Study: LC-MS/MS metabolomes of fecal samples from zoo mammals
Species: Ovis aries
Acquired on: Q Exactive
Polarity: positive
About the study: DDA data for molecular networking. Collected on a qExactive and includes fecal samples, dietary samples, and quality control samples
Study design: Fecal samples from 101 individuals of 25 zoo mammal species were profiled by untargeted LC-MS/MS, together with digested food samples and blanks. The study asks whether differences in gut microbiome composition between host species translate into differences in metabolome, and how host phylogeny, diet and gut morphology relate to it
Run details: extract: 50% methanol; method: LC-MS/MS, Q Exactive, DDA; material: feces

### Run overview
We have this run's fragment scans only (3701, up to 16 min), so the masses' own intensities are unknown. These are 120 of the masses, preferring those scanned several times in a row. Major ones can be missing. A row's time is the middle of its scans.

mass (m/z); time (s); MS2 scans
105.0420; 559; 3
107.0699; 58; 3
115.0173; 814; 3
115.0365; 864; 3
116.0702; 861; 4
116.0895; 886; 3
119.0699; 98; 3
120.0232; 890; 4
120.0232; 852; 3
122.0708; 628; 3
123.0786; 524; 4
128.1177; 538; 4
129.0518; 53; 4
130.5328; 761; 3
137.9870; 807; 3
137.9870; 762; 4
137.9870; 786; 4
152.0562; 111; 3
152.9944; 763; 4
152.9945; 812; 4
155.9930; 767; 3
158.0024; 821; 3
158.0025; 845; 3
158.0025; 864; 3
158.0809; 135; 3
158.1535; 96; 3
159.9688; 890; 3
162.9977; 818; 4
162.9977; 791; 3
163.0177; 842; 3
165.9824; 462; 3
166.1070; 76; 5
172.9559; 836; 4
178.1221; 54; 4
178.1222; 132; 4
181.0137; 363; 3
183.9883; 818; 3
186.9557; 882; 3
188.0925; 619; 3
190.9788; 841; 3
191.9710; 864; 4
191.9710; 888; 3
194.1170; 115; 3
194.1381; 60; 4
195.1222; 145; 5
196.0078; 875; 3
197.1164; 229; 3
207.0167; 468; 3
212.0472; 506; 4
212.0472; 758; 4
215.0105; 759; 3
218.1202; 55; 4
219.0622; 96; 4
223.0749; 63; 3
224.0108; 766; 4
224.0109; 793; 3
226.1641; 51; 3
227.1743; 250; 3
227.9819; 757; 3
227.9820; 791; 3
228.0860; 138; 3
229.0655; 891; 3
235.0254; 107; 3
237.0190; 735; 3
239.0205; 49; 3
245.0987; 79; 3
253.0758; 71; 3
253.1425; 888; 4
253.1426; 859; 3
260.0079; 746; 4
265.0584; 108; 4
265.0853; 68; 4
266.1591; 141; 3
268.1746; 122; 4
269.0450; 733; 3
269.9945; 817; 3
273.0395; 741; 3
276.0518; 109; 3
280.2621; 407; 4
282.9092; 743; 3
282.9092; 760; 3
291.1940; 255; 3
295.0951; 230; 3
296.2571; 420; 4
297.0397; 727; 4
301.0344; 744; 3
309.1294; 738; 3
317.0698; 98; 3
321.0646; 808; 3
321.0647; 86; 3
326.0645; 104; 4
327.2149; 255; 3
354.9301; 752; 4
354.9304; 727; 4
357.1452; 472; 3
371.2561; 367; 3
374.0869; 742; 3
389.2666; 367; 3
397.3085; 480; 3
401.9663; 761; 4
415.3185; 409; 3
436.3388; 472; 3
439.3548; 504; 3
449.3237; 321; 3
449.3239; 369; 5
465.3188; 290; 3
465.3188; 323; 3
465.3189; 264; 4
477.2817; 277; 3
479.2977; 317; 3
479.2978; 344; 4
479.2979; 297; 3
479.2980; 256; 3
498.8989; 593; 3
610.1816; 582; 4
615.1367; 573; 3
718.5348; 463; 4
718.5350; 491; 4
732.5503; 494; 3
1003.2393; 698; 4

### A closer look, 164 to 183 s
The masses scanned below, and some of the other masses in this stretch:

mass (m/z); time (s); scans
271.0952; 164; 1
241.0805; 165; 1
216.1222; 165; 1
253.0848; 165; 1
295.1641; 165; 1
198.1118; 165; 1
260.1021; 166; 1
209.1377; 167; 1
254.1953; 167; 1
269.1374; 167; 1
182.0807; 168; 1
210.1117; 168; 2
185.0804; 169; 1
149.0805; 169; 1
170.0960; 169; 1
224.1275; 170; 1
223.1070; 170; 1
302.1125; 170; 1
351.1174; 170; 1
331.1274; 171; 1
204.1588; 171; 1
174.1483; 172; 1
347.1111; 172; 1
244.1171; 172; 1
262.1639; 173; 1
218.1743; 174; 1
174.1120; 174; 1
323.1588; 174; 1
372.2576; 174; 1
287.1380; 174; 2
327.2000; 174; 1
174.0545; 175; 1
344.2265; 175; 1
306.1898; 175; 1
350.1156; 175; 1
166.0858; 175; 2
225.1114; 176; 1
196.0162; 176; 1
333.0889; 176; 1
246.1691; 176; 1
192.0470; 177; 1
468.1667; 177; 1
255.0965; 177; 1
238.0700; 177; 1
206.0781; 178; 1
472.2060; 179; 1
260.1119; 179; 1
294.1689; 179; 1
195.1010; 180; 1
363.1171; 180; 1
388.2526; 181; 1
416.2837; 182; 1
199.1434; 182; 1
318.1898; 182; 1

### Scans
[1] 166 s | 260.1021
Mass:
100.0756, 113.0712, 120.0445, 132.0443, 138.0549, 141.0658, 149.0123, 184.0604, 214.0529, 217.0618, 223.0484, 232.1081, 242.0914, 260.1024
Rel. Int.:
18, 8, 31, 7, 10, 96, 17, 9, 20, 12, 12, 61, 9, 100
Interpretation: Ion formula probably C13H14N3O3+.
Peak assignments: 100.0756 C5H10NO+; 113.0712 C5H9N2O+; 120.0445 C7H6NO+; 132.0443 C8H6NO+; 138.0549 C7H8NO2+; 141.0658 C6H9N2O2+; 232.1081 C12H14N3O2+ (loss of CO); 242.0914 C13H12N3O2+ (loss of H2O); 260.1024 C13H14N3O3+ (precursor)

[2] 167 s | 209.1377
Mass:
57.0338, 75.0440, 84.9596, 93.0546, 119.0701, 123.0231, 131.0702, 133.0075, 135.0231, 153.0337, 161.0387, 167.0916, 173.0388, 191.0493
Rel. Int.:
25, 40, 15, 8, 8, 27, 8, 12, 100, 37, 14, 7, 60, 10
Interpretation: By mass alone: 167.0916 C6H15O5+, 119.0701 C5H11O3+, 93.0546 C3H9O3+, 75.0440 C3H7O2+. No confident formula. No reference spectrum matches.

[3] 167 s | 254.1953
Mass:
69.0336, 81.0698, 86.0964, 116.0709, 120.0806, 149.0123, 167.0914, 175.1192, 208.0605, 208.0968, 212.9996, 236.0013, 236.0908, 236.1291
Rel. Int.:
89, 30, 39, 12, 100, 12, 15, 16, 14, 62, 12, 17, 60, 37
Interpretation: By mass alone: 167.0914 C6H15O5+, 86.0964 C5H12N+, 81.0698 C6H9+. No confident formula. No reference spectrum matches.

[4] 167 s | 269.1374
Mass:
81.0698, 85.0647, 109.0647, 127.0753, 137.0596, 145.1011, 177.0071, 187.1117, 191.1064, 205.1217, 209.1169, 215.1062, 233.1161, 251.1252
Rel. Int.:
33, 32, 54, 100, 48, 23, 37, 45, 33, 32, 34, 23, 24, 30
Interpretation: Ion formula C14H21O5+; adduct and structure open.
Peak assignments: 81.0698 C6H9+; 85.0647 C5H9O+; 109.0647 C7H9O+; 127.0753 C7H11O2+; 137.0596 C8H9O2+; 145.1011 C11H13+; 187.1117 C13H15O+; 191.1064 C12H15O2+ (loss of C2H6O3); 205.1217 C13H17O2+ (loss of CH2O2 + H2O); 209.1169 C12H17O3+ (loss of C2H4O2); 215.1062 C14H15O2+ (loss of 3 H2O); 233.1161 C14H17O3+ (loss of 2 H2O)

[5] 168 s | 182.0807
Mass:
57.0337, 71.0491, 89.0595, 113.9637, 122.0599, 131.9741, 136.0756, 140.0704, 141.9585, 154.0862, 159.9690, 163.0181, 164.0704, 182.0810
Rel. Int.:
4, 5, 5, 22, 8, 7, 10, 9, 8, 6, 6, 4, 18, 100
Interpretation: Ion formula probably C9H12NO3+.
Peak assignments: 57.0337 C3H5O+; 71.0491 C4H7O+; 89.0595 C4H9O2+ (loss of C5H3NO); 122.0599 C7H8NO+ (loss of C2H4O2); 136.0756 C8H10NO+ (loss of CH2O2); 140.0704 C7H10NO2+ (loss of C2H2O); 154.0862 C8H12NO2+ (loss of CO); 164.0704 C9H10NO2+ (loss of H2O); 182.0810 C9H12NO3+ (precursor)

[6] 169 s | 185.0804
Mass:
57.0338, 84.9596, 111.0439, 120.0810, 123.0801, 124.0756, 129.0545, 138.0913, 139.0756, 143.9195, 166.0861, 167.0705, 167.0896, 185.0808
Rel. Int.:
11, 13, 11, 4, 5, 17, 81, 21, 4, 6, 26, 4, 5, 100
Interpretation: Ion C9H13O4+, likely [M+H]+ of C9H12O4; structure open.
Peak assignments: 57.0338 C3H5O+; 111.0439 C6H7O2+ (loss of C3H6O2); 123.0801 C8H11O+ (loss of CH2O3); 129.0545 C6H9O3+ (loss of C3H4O); 139.0756 C8H11O2+ (loss of CH2O2); 167.0705 C9H11O3+ (loss of H2O); 185.0808 C9H13O4+ (precursor)
Possible structures for C9H12O4 [M+H]+ (probability): (2,5-dimethyl-4-oxofuran-3-yl) propanoate, CCC(=O)OC1=C(C)OC(C)C1=O: 0.35; Annularin H, CCC(=O)CC1OC(=O)C=C1OC: 0.03; none of these: 0.62

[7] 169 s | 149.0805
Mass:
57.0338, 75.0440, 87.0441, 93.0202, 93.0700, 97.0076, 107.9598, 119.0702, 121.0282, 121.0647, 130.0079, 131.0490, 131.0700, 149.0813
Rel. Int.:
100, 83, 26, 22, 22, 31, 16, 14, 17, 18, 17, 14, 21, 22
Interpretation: Ion formula C6H13O4+; adduct and structure open.
Peak assignments: 57.0338 C3H5O+ (loss of C3H8O3); 75.0440 C3H7O2+ (loss of C3H6O2); 87.0441 C4H7O2+ (loss of C2H6O2); 119.0702 C5H11O3+ (loss of CH2O); 131.0700 C6H11O3+ (loss of H2O); 149.0813 C6H13O4+ (precursor)

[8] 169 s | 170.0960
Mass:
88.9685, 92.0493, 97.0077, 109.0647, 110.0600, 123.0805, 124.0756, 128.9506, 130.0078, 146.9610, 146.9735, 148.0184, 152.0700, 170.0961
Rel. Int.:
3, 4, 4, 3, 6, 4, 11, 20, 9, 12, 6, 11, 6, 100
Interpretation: Ion formula probably C12H12N+.

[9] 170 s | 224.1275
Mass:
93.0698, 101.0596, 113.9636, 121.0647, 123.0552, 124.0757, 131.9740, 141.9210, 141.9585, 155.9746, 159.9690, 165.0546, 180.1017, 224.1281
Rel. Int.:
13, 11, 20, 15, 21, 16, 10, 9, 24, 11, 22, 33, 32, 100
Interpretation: Ion formula probably C12H18NO3+.
Peak assignments: 93.0698 C7H9+; 101.0596 C5H9O2+; 121.0647 C8H9O+; 124.0757 C7H10NO+; 165.0546 C9H9O3+ (loss of C3H9N); 180.1017 C10H14NO2+ (loss of C2H4O); 224.1281 C12H18NO3+ (precursor)

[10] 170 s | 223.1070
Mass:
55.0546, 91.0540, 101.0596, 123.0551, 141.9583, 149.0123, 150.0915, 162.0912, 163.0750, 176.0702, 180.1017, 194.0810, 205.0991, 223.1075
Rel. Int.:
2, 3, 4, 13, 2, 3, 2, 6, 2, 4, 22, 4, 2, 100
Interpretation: Likely 5-(3-carbamoylpyridin-1-ium-1-yl)pentanoic acid, NC(=O)c1ccc[n+](CCCCC(=O)O)c1 (C11H15N2O3, [M]+).
Peak assignments: 55.0546 C4H7+; 91.0540 C7H7+; 101.0596 C5H9O2+ (*CCCCC(=O)O); 123.0551 C6H7N2O+; 150.0915 C9H12NO+ (loss of C2H3NO2); 162.0912 C10H12NO+ (loss of CH3NO2); 163.0750 C10H11O2+ (loss of CH4N2O); 176.0702 C10H10NO2+ (loss of CH5NO); 180.1017 C10H14NO2+ (loss of HNCO); 194.0810 C10H12NO3+ (loss of CH3N); 223.1075 C11H15N2O3+ (precursor)
Possible structures for C11H15N2O3 [M]+ (probability): 5-(3-carbamoylpyridin-1-ium-1-yl)pentanoic acid, NC(=O)c1ccc[n+](CCCCC(=O)O)c1: 0.72; none of these: 0.28

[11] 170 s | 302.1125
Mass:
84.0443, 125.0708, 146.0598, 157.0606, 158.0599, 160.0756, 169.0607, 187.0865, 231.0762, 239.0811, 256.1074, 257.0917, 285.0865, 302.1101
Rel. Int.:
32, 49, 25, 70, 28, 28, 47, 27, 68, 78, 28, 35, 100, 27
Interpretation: Ion formula C15H16N3O4+; adduct and structure open.
Peak assignments: 84.0443 C4H6NO+; 125.0708 C6H9N2O+; 146.0598 C9H8NO+; 157.0606 C6H9N2O3+; 158.0599 C10H8NO+; 160.0756 C10H10NO+; 169.0607 C7H9N2O3+; 187.0865 C11H11N2O+; 231.0762 C12H11N2O3+ (loss of C3H5NO); 239.0811 C14H11N2O2+ (loss of CH5NO2); 256.1074 C14H14N3O2+ (loss of CH2O2); 257.0917 C14H13N2O3+ (loss of CH3NO); 285.0865 C15H13N2O4+ (loss of NH3); 302.1101 C15H16N3O4+ (precursor)

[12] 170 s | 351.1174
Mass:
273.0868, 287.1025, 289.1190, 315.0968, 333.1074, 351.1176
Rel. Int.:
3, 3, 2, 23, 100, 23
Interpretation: Ion formula C16H19N2O7+; adduct and structure open.
Peak assignments: 315.0968 C16H15N2O5+ (loss of 2 H2O); 333.1074 C16H17N2O6+ (loss of H2O); 351.1176 C16H19N2O7+ (precursor)

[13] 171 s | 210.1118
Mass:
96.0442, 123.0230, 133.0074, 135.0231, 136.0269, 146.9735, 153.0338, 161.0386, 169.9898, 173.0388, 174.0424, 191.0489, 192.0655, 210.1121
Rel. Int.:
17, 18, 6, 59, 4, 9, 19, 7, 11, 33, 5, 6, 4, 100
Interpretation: Ion formula probably C11H16NO3+. The call may need more than this one scan.

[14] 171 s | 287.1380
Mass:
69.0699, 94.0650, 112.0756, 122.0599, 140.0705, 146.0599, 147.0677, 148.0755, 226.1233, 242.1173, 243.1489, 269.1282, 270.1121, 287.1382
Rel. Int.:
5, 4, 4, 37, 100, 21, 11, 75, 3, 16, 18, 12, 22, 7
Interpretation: Ion formula C16H19N2O3+; adduct and structure open.
Peak assignments: 69.0699 C5H9+; 122.0599 C7H8NO+; 140.0705 C7H10NO2+; 146.0599 C9H8NO+; 147.0677 C9H9NO+•; 148.0755 C9H10NO+; 242.1173 C15H16NO2+ (loss of CH3NO); 243.1489 C15H19N2O+ (loss of CO2); 269.1282 C16H17N2O2+ (loss of H2O); 270.1121 C16H16NO3+ (loss of NH3); 287.1382 C16H19N2O3+ (precursor)

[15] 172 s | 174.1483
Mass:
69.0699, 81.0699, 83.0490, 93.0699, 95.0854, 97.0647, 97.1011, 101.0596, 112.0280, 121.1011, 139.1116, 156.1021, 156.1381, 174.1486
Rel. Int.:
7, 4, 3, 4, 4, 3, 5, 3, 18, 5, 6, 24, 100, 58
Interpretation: [M+H]+ of C9H19NO2; best candidate, uncertain: 9-aminononanoic acid, NCCCCCCCCC(=O)O.
Peak assignments: 69.0699 C5H9+; 97.1011 C7H13+ (loss of C2H7NO2); 121.1011 C9H13+ (loss of 2 H2O + NH3); 139.1116 C9H15O+ (loss of H2O + NH3); 156.1381 C9H18NO+ (loss of H2O); 174.1486 C9H20NO2+ (precursor)
Possible structures for C9H19NO2 [M+H]+ (probability): 9-aminononanoic acid, NCCCCCCCCC(=O)O: 0.66; none of these: 0.34

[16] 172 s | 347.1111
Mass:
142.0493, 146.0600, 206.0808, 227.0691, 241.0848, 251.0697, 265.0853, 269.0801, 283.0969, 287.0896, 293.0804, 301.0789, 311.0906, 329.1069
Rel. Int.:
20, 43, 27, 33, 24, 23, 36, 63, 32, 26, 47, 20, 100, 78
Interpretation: Mass differences fit 2 H2O to 311.0906, 3 H2O to 293.0804, CH2O2 + H2O to 283.0969. By mass alone: 142.0493 C6H8NO3+. No confident formula. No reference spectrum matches.

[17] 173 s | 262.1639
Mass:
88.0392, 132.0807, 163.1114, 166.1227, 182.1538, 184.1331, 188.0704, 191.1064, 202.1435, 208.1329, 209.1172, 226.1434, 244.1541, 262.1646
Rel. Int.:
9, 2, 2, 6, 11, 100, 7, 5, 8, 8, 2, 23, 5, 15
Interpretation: Ion formula C12H24NO5+; adduct and structure open.
Peak assignments: 88.0392 C3H6NO2+; 166.1227 C10H16NO+; 182.1538 C11H20NO+ (loss of CH4O4); 184.1331 C10H18NO2+ (loss of C2H6O3); 191.1064 C12H15O2+; 202.1435 C10H20NO3+ (loss of C2H4O2); 208.1329 C12H18NO2+ (loss of 3 H2O); 226.1434 C12H20NO3+ (loss of 2 H2O); 244.1541 C12H22NO4+ (loss of H2O); 262.1646 C12H24NO5+ (precursor)

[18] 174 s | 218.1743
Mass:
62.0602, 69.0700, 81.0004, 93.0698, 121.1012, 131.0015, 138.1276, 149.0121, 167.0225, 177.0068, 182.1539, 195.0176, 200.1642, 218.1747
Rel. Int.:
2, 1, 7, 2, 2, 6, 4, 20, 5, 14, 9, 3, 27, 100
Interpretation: [M+H]+ of C11H23NO3; best candidate, uncertain: 9-(2-hydroxyethylamino)nonanoic acid, O=C(O)CCCCCCCCNCCO.

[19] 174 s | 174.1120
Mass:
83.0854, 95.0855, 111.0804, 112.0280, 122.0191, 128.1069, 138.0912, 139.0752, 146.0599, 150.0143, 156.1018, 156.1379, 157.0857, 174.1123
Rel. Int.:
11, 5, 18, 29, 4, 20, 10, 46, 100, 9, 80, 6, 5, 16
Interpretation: Ion C8H16NO3+, likely [M+H]+ of C8H15NO3; structure open.
Peak assignments: 83.0854 C6H11+ (loss of C2H5NO3); 95.0855 C7H11+ (loss of CH5NO3); 111.0804 C7H11O+ (loss of CH5NO2); 128.1069 C7H14NO+ (loss of CH2O2); 138.0912 C8H12NO+ (loss of 2 H2O); 139.0752 C8H11O2+ (loss of H2O + NH3); 156.1018 C8H14NO2+ (loss of H2O); 157.0857 C8H13O3+ (loss of NH3); 174.1123 C8H16NO3+ (precursor)

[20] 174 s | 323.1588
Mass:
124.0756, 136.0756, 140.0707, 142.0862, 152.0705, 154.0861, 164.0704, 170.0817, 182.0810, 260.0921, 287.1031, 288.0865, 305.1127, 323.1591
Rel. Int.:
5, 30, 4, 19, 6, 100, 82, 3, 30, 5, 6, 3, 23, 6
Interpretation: Ion formula C16H23N2O5+; adduct and structure open.
Peak assignments: 124.0756 C7H10NO+; 136.0756 C8H10NO+; 142.0862 C7H12NO2+; 152.0705 C8H10NO2+; 154.0861 C8H12NO2+; 164.0704 C9H10NO2+; 182.0810 C9H12NO3+; 260.0921 C14H14NO4+; 323.1591 C16H23N2O5+ (precursor)

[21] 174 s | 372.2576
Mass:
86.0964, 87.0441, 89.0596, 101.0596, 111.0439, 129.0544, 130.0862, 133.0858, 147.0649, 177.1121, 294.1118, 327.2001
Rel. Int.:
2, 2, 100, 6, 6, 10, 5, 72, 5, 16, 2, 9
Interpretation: Ion C16H38NO8+, likely [M+NH4]+ of C16H34O8; structure open. Class: Organooxygen compounds.
Peak assignments: 89.0596 C4H9O2+; 101.0596 C5H9O2+; 111.0439 C6H7O2+; 129.0544 C6H9O3+; 133.0858 C6H13O3+; 147.0649 C6H11O4+; 177.1121 C8H17O4+; 327.2001 C14H31O8+ (loss of C2H7N)

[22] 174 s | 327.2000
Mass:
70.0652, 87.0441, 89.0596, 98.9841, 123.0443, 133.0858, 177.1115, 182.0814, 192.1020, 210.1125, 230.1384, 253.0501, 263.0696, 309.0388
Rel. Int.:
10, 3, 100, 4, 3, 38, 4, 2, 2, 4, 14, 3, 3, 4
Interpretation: By mass alone: 133.0858 C6H13O3+, 89.0596 C4H9O2+, 70.0652 C4H8N+. No confident formula. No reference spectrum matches.

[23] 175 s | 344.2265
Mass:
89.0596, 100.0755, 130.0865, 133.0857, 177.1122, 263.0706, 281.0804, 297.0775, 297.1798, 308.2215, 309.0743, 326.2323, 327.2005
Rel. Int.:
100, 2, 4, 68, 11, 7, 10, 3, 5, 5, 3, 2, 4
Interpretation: Best structure, with high confidence: heptaethylene glycol, OCCOCCOCCOCCOCCOCCOCCO (C14H30O8, [M+NH4]+). Class: Organooxygen compounds.
Peak assignments: 89.0596 C4H9O2+ (*CCOCCO); 133.0857 C6H13O3+ (*CCOCCOCCO); 177.1122 C8H17O4+ (*CCOCCOCCOCCO); 327.2005 C14H31O8+ (loss of NH3)
Possible structures for C14H30O8 [M+NH4]+ (probability): heptaethylene glycol, OCCOCCOCCOCCOCCOCCOCCO: 0.92; none of these: 0.08

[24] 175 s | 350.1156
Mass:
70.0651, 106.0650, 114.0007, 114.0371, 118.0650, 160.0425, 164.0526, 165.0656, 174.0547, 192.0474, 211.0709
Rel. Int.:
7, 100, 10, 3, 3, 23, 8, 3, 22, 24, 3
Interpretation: Level 2: Ampicillin | C16H19N3O4S | [M+H]+ | CC1(C)SC2C(NC(=O)C(N)c3ccccc3)C(=O)N2C1C(=O)O. Class: Organoheterocyclic compounds / Lactams.
Peak assignments: 70.0651 C4H8N+; 106.0650 C7H8N+ (*C(N)c1ccccc1); 114.0007 C4H4NOS+; 114.0371 C5H8NS+; 118.0650 C8H8N+; 160.0425 C6H10NO2S+; 164.0526 C9H10NS+; 165.0656 C8H9N2O2+; 174.0547 C10H8NO2+; 192.0474 C10H10NOS+; 211.0709 C9H11N2O4+

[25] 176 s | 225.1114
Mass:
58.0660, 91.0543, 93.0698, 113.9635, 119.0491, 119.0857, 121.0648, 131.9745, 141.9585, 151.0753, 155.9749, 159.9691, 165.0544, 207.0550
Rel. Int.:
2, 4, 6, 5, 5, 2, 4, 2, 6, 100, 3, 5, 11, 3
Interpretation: Ion C12H17O4+, likely [M+H]+ of C12H16O4; structure open.
Peak assignments: 93.0698 C7H9+; 119.0491 C8H7O+; 121.0648 C8H9O+; 151.0753 C9H11O2+ (loss of C3H6O2); 165.0544 C9H9O3+ (loss of C3H8O)
Possible structures for C12H16O4 [M+H]+ (probability): 2-(4-hydroxy-3-methoxyphenyl)ethyl propanoate, CCC(=O)OCCc1ccc(O)c(OC)c1: 0.39; none of these: 0.61

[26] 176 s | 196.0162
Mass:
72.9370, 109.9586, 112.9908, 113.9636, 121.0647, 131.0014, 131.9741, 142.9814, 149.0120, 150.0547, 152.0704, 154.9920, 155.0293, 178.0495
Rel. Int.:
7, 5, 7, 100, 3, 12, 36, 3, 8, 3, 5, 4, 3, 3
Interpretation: Reads as iron adduct ion (FeC6H10N3O+).

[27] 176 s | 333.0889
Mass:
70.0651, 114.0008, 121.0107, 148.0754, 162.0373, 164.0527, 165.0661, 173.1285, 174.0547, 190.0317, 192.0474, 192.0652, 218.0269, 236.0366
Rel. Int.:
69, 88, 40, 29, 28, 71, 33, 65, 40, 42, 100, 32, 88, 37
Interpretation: Ion C16H17N2O4S+, likely [M+H]+ of C16H16N2O4S; structure open.
Peak assignments: 70.0651 C4H8N+; 114.0008 C4H4NOS+; 121.0107 C7H5S+; 148.0754 C9H10NO+; 162.0373 C9H8NS+; 164.0527 C9H10NS+; 165.0661 C8H9N2O2+; 174.0547 C10H8NO2+; 190.0317 C10H8NOS+; 192.0474 C10H10NOS+; 192.0652 C10H10NO3+; 218.0269 C11H8NO2S+; 236.0366 C11H10NO3S+ (loss of C5H7NO)
Possible structures for C16H18N2O5S [M+H-H2O]+ (probability): CC1(C)SC2C(NC(=O)C(O)c3ccccc3)C(=O)N2C1C(=O)O: 0.11; none of these: 0.89

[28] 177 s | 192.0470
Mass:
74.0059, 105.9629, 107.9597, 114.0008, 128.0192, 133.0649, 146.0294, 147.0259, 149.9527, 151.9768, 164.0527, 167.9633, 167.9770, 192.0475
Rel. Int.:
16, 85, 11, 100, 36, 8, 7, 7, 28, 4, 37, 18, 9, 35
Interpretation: Ion formula probably C10H10NOS+. The call may need more than this one scan.

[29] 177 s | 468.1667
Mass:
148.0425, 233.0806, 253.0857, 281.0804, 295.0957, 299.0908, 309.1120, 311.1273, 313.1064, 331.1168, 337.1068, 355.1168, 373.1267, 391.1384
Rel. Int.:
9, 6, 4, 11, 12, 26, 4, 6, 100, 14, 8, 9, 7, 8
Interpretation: Ranked ion formulas (unconfirmed): C22H30NO8S+ 0.35. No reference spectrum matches.

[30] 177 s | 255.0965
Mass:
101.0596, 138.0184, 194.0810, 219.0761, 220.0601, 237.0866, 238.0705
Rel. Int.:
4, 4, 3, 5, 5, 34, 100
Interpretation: Ion formula C11H15N2O5+; adduct and structure open.
Peak assignments: 138.0184 C6H4NO3+; 219.0761 C11H11N2O3+ (loss of 2 H2O); 220.0601 C11H10NO4+ (loss of H2O + NH3); 237.0866 C11H13N2O4+ (loss of H2O); 238.0705 C11H12NO5+ (loss of NH3)

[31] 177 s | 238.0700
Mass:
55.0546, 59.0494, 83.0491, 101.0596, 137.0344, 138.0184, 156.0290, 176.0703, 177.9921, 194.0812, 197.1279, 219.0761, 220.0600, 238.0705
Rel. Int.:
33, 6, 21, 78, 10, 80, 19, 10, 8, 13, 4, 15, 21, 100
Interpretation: Ion formula probably C11H12NO5+.
Peak assignments: 55.0546 C4H7+; 59.0494 C3H7O+; 83.0491 C5H7O+; 101.0596 C5H9O2+; 138.0184 C6H4NO3+; 156.0290 C6H6NO4+ (loss of C5H6O); 176.0703 C10H10NO2+ (loss of CH2O3); 194.0812 C10H12NO3+ (loss of CO2); 220.0600 C11H10NO4+ (loss of H2O); 238.0705 C11H12NO5+ (precursor)

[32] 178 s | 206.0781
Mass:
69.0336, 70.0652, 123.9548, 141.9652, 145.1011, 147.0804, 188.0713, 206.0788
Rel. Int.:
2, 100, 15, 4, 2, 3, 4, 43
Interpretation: Ion C9H13NNaO3+, likely [M+Na]+ of C9H13NO3; structure open. Another ion of the same compound would help confirm this.
Peak assignments: 70.0652 C4H8N+; 206.0788 C9H13NNaO3+ (precursor)

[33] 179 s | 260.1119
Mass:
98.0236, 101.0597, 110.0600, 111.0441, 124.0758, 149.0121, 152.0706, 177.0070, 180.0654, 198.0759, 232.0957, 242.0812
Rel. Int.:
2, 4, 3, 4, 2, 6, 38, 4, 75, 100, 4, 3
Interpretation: Ion formula probably C11H18NO6+.
Peak assignments: 111.0441 C6H7O2+; 152.0706 C8H10NO2+; 180.0654 C9H10NO3+; 198.0759 C9H12NO4+ (loss of C2H6O2)

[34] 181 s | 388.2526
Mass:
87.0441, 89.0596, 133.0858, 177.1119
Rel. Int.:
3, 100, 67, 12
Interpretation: Best structure, with high confidence: Octaethylene glycol, OCCOCCOCCOCCOCCOCCOCCOCCO (C16H34O9, [M+NH4]+). Class: Organooxygen compounds.
Peak assignments: 89.0596 C4H9O2+ (*CCOCCO); 133.0858 C6H13O3+ (*CCOCCOCCO); 177.1119 C8H17O4+ (*CCOCCOCCOCCO)
Possible structures for C16H34O9 [M+NH4]+ (probability): Octaethylene glycol, OCCOCCOCCOCCOCCOCCOCCOCCO: 0.91; none of these: 0.09

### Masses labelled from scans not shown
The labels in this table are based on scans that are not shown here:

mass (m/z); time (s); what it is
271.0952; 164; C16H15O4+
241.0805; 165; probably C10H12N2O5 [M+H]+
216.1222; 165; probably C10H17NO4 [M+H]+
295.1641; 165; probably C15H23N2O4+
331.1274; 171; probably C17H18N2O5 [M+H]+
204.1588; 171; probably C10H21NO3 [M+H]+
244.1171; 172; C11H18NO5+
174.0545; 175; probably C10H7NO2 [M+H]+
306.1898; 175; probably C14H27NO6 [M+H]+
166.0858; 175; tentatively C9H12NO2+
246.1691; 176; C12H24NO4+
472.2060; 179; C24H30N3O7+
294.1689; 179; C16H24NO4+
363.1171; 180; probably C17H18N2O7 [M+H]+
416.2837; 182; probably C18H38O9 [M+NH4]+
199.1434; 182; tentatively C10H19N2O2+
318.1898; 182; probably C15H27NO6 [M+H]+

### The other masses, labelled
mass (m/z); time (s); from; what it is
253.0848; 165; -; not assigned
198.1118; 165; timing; probably [M+H-H2O]+ of the molecule that gives 216.1222 (C10H17NO4)
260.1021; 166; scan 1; tentatively C13H14N3O3+
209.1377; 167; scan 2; not assigned
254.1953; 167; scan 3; not assigned
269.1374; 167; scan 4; C14H21O5+
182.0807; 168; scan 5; tentatively C9H12NO3+
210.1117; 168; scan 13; tentatively C11H16NO3+
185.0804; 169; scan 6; probably C9H12O4 [M+H]+
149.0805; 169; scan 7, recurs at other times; C6H13O4+ (perhaps background, or a peak's tail)
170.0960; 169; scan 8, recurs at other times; tentatively C12H12N+ (perhaps background, or a peak's tail)
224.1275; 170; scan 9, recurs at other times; tentatively C12H18NO3+ (perhaps background, or a peak's tail)
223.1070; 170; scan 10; likely 5-(3-carbamoylpyridin-1-ium-1-yl)pentanoic acid, C11H15N2O3 [M]+
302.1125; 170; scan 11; C15H16N3O4+
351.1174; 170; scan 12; C16H19N2O7+
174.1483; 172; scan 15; tentatively 9-aminononanoic acid, C9H19NO2 [M+H]+
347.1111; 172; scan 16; not assigned
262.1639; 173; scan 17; C12H24NO5+
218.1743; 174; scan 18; tentatively 9-(2-hydroxyethylamino)nonanoic acid, C11H23NO3 [M+H]+
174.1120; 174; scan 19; probably C8H15NO3 [M+H]+
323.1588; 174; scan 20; C16H23N2O5+
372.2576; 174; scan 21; probably C16H34O8 [M+NH4]+
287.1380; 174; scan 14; C16H19N2O3+
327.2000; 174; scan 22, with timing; probably [M+H]+ of the molecule that gives 344.2265 (heptaethylene glycol), usually a lab contaminant
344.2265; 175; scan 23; heptaethylene glycol, C14H30O8 [M+NH4]+, usually a lab contaminant
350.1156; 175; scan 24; putatively Ampicillin, C16H19N3O4S [M+H]+
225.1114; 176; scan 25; probably C12H16O4 [M+H]+
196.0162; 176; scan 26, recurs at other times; probably an iron adduct ion (perhaps background, or a peak's tail)
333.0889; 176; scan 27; probably C16H16N2O4S [M+H]+
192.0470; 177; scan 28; tentatively C10H10NOS+
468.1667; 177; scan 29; not assigned
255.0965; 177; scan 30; C11H15N2O5+
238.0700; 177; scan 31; tentatively C11H12NO5+
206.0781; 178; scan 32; probably C9H13NO3 [M+Na]+
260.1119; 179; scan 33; tentatively C11H18NO6+
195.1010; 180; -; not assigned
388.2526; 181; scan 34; Octaethylene glycol, C16H34O9 [M+NH4]+, usually a lab contaminant

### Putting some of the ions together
- At 165 s, 2 masses probably come from one molecule, C10H17NO4: 216.1222 [M+H]+ and 198.1118 [M+H-H2O]+.
- At 175 s, 2 masses probably come from one molecule, heptaethylene glycol (C14H30O8), usually a lab contaminant: 344.2265 [M+NH4]+ and 327.2000 [M+H]+.